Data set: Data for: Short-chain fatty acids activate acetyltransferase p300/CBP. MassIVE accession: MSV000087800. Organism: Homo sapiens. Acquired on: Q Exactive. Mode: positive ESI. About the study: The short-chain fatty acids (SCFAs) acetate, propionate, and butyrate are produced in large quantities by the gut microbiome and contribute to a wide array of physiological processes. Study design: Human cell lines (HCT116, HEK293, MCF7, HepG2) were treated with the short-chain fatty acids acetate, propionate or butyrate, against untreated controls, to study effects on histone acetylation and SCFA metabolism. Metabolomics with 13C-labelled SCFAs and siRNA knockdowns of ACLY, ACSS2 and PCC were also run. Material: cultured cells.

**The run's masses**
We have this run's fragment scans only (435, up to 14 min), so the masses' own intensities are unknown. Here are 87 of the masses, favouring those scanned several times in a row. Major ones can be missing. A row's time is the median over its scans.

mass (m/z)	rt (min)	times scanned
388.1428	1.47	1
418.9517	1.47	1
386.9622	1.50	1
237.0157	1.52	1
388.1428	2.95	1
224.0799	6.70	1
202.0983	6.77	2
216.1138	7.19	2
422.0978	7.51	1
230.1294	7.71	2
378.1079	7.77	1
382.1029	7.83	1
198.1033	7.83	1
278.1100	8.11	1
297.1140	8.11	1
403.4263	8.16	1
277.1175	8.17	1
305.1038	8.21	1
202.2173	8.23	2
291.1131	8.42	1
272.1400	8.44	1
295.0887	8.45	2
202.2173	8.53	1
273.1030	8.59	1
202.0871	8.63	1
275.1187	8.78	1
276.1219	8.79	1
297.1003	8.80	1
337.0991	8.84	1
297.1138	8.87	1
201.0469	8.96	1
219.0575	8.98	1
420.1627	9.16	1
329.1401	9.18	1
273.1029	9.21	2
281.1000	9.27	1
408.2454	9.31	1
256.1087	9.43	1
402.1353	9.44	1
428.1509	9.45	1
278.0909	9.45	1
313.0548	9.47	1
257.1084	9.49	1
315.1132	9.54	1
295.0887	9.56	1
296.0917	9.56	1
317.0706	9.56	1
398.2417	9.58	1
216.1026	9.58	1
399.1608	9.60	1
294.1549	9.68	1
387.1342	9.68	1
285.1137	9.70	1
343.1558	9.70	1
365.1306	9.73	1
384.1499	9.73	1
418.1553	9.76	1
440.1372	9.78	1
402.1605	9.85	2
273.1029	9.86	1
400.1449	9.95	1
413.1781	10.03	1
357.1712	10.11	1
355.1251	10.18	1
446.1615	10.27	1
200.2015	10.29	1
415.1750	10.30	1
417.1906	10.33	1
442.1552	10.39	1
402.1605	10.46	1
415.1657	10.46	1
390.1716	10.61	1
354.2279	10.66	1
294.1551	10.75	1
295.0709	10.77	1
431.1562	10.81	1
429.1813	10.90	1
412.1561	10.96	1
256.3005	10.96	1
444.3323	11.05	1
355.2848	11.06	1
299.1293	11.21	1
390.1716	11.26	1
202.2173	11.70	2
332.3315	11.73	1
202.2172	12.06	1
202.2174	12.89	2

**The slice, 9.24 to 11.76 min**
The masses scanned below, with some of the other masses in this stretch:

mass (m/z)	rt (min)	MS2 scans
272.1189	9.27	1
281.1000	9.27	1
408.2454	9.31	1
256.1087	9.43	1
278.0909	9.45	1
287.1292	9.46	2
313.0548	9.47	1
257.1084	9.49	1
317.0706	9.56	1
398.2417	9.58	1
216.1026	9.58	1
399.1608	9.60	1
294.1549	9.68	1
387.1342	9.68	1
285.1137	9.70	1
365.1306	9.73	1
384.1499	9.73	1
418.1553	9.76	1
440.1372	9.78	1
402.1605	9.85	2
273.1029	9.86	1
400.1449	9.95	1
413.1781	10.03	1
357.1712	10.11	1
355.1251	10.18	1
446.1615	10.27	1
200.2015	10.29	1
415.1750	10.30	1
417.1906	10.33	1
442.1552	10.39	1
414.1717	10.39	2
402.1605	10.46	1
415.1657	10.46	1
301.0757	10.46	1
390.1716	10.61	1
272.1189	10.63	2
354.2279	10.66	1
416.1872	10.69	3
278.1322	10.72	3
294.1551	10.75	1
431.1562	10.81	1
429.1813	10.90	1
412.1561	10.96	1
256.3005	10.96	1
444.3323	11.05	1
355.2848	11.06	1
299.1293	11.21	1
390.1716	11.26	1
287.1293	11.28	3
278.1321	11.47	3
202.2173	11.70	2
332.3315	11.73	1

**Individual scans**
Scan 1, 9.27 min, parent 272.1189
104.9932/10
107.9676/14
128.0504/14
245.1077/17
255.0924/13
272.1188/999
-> Ion formula C18H14N3+; adduct and structure open. Estimated probability 0.97.
Fragment ions:
128.0504: C9H6N+
245.1077: C17H13N2+
255.0924: C18H11N2+
272.1188: C18H14N3+ precursor

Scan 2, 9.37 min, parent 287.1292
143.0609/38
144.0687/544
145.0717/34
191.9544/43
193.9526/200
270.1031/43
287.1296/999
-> Ion formula probably C18H15N4+. Estimated probability 0.64.
Fragment ions:
143.0609: C9H7N2+
144.0687: C9H8N2+•
270.1031: C18H12N3+
287.1296: C18H15N4+ precursor

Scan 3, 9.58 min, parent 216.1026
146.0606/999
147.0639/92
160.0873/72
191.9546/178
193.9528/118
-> C13H14NO2+; most likely C13H13NO2 as [M+H]+. No structure assigned. Estimated probability 0.76.
Fragment ions:
146.0606: C9H8NO+

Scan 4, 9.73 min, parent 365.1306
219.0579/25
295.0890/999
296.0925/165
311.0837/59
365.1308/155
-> Tentative formulas, best first: C21H18FN2O3+ 0.51. Under C21H18FN2O3+: fragment formulas: 311.0837 C17H12FN2O3+, 295.0890 C17H12FN2O2+.

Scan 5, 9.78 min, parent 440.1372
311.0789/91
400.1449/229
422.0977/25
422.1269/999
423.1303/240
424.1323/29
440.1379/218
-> Neutral losses: H2O to 422.1269.

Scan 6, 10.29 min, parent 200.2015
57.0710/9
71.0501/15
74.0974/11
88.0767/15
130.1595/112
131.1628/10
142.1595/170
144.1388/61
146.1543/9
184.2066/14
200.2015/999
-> C12H26NO+; most likely C12H25NO as [M+H]+. No structure assigned. Estimated probability 0.98.
Chance of each structure for C12H25NO [M+H]+:
N,N-dibutylbutanamide, CCCCN(CCCC)C(=O)CCC (0.17)
4-(dibutylamino)butanal, CCCCN(CCCC)CCCC=O (0.07)
other (0.76)
Fragment ions:
57.0710: C4H9+
71.0501: C4H7O+
74.0974: C4H12N+
88.0767: C4H10NO+
130.1595: C8H20N+
142.1595: C9H20N+
144.1388: C8H18NO+
146.1543: C8H20NO+
200.2015: C12H26NO+ precursor

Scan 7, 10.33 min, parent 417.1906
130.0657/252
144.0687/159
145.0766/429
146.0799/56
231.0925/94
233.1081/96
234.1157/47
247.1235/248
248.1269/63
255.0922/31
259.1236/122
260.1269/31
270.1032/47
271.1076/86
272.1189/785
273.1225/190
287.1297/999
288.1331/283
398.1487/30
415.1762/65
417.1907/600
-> By mass alone: 145.0766 C9H9N2+, 130.0657 C9H8N+. Often a marker: 130.0657 (indole methylene); isomers are possible.

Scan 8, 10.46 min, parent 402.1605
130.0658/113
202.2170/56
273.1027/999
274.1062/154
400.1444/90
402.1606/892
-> Tentative formulas, best first: C18H30NO5P2+ 0.10. By mass alone: 130.0658 C9H8N+.

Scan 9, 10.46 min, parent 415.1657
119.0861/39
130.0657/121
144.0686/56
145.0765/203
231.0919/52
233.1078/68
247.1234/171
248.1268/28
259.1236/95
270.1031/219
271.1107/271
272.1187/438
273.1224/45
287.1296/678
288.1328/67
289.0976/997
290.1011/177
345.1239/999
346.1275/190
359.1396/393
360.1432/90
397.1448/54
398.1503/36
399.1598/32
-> By mass alone: 145.0765 C9H9N2+, 130.0657 C9H8N+.

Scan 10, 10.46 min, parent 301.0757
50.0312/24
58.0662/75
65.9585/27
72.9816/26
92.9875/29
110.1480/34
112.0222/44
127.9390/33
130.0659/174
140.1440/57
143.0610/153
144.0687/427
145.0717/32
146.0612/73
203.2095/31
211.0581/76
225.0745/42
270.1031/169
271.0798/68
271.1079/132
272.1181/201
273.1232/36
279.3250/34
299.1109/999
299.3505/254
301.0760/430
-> Ion formula probably C18H15NaOP+. This ion alone may not settle the call.

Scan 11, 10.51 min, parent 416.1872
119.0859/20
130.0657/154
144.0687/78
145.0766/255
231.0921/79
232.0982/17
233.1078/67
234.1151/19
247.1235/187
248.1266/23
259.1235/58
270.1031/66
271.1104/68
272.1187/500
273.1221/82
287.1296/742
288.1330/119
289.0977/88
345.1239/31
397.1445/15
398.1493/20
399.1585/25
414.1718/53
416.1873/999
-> By mass alone: 145.0766 C9H9N2+, 130.0657 C9H8N+. Often a marker: 130.0657 (indole methylene); isomers are possible.

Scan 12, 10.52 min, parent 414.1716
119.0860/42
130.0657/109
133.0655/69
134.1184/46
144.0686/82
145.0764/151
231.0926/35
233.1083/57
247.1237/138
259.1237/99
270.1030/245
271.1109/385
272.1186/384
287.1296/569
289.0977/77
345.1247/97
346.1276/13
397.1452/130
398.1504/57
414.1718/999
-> Neutral losses: NH3 to 397.1452. By mass alone: 145.0764 C9H9N2+, 134.1184 C6H16NO2+, 130.0657 C9H8N+, 119.0860 C9H11+. Often a marker: 130.0657 (indole methylene); isomers are possible.

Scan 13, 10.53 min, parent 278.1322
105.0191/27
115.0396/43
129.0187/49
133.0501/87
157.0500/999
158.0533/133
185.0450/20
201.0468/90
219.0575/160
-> [M+H]+ of C12H20O7, probably Triethyl citrate, CCOC(=O)CC(O)(CC(=O)OCC)C(=O)OCC. Estimated probability 0.86. Class: Carboxylic acids and derivatives. The selected precursor is its M+1 isotope peak.

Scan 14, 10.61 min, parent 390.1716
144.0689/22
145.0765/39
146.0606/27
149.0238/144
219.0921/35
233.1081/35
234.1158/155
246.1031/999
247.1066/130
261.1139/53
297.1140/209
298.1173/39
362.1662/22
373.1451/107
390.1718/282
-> Ion formula probably C25H20N5+. Estimated probability 0.66.
Fragment ions:
234.1158: C16H14N2+•
246.1031: C16H12N3+
261.1139: C16H13N4+
297.1140: C19H13N4+
390.1718: C25H20N5+ precursor

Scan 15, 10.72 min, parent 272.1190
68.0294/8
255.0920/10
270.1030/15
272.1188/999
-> Ion formula C18H14N3+; adduct and structure open.

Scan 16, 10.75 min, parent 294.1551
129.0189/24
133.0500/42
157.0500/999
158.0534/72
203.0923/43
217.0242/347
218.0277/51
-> Triethyl citrate, CCOC(=O)CC(O)(CC(=O)OCC)C(=O)OCC; C12H20O7, [M+NH4]+. No standard was run. Estimated probability 0.96.
Chance of each structure for C12H20O7 [M+NH4]+:
Triethyl citrate, CCOC(=O)CC(O)(CC(=O)OCC)C(=O)OCC (0.96)
other (0.04)
Fragment ions:
203.0923: C9H15O5+

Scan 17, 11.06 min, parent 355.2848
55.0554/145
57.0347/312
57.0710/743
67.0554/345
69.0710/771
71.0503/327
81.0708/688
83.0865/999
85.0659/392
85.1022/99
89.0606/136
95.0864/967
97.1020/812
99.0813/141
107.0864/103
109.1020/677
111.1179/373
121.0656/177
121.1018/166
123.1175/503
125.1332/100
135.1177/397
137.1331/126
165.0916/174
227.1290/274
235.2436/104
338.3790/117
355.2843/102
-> Ion formula C21H39O4+; adduct and structure open. Estimated probability 1.00.
Fragment ions:
55.0554: C4H7+
57.0347: C3H5O+
57.0710: C4H9+
67.0554: C5H7+
69.0710: C5H9+
71.0503: C4H7O+
81.0708: C6H9+
83.0865: C6H11+
85.0659: C5H9O+
85.1022: C6H13+
95.0864: C7H11+
97.1020: C7H13+
99.0813: C6H11O+
107.0864: C8H11+
109.1020: C8H13+
111.1179: C8H15+
121.0656: C8H9O+
121.1018: C9H13+
123.1175: C9H15+
125.1332: C9H17+
135.1177: C10H15+
137.1331: C10H17+
165.0916: C10H13O2+
227.1290: C12H19O4+
235.2436: C17H31+
355.2843: C21H39O4+ precursor

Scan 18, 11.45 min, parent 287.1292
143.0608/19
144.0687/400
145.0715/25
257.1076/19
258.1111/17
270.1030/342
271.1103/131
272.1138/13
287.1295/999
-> Ion formula probably C18H15N4+. Estimated probability 0.67.
Fragment ions:
143.0608: C9H7N2+
144.0687: C9H8N2+•
270.1030: C18H12N3+
287.1295: C18H15N4+ precursor

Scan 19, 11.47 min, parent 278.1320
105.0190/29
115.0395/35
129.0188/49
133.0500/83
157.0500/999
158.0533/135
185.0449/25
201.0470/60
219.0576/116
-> [M+H]+ of C12H20O7, probably Triethyl citrate, CCOC(=O)CC(O)(CC(=O)OCC)C(=O)OCC. Estimated probability 0.83. Class: Carboxylic acids and derivatives. The selected precursor is its M+1 isotope peak.

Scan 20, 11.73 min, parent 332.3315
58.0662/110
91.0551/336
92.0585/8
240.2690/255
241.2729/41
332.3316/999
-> Benzyl-dimethyl-tetradecylammonium, CCCCCCCCCCCCCC[N+](C)(C)Cc1ccccc1 or a close isomer (C23H42N, [M]+). Estimated probability 0.97. Class: Benzene and substituted derivatives.
Fragment ions:
58.0662: C3H8N+
91.0551: C7H7+
240.2690: C16H34N+
332.3316: C23H42N+ precursor

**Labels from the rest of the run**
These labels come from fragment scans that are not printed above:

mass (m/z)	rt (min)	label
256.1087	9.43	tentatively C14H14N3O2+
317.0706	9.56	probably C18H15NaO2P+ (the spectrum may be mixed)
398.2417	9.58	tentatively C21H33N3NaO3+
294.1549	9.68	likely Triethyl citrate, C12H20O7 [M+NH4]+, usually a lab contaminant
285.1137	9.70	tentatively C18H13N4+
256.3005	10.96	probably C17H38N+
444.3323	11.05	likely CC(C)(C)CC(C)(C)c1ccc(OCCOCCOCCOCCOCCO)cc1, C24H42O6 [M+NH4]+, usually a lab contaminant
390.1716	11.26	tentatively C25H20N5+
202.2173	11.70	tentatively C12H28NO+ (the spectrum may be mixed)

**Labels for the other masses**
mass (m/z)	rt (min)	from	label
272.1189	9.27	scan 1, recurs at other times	C18H14N3+ (perhaps background, or a peak's tail)
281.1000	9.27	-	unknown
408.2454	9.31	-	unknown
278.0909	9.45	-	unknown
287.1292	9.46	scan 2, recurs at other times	tentatively C18H15N4+ (perhaps background, or a peak's tail)
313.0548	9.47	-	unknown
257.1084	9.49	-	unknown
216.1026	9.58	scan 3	probably C13H13NO2 [M+H]+
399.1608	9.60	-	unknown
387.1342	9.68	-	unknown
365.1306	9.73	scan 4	unknown
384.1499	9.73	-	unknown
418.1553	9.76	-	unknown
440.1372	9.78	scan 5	unknown
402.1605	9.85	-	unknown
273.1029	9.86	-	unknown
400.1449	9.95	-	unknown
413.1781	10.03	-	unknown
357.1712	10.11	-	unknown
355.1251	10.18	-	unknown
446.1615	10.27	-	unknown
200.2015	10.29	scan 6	probably C12H25NO [M+H]+
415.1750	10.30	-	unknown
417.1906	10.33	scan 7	unknown
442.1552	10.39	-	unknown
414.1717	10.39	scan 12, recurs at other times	unknown (perhaps background, or a peak's tail)
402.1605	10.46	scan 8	unknown
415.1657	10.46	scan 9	unknown
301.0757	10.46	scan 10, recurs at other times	tentatively C18H15NaOP+ (perhaps background, or a peak's tail)
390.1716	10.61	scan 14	tentatively C25H20N5+
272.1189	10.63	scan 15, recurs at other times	probably C18H14N3+ (perhaps background, or a peak's tail)
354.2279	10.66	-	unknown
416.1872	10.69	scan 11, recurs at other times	unknown (perhaps background, or a peak's tail)
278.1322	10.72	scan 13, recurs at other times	perhaps an isotope peak of C12H21O7+ (perhaps background, or a peak's tail)
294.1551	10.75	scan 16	Triethyl citrate, C12H20O7 [M+NH4]+, usually a lab contaminant
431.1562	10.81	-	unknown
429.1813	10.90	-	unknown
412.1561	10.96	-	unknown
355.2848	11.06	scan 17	C21H39O4+
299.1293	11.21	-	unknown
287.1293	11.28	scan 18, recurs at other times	tentatively C18H15N4+ (perhaps background, or a peak's tail)
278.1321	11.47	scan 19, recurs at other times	perhaps an isotope peak of C12H21O7+ (perhaps background, or a peak's tail)
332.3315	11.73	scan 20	Benzyl-dimethyl-tetradecylammonium or an isomer, C23H42N [M]+, usually a lab contaminant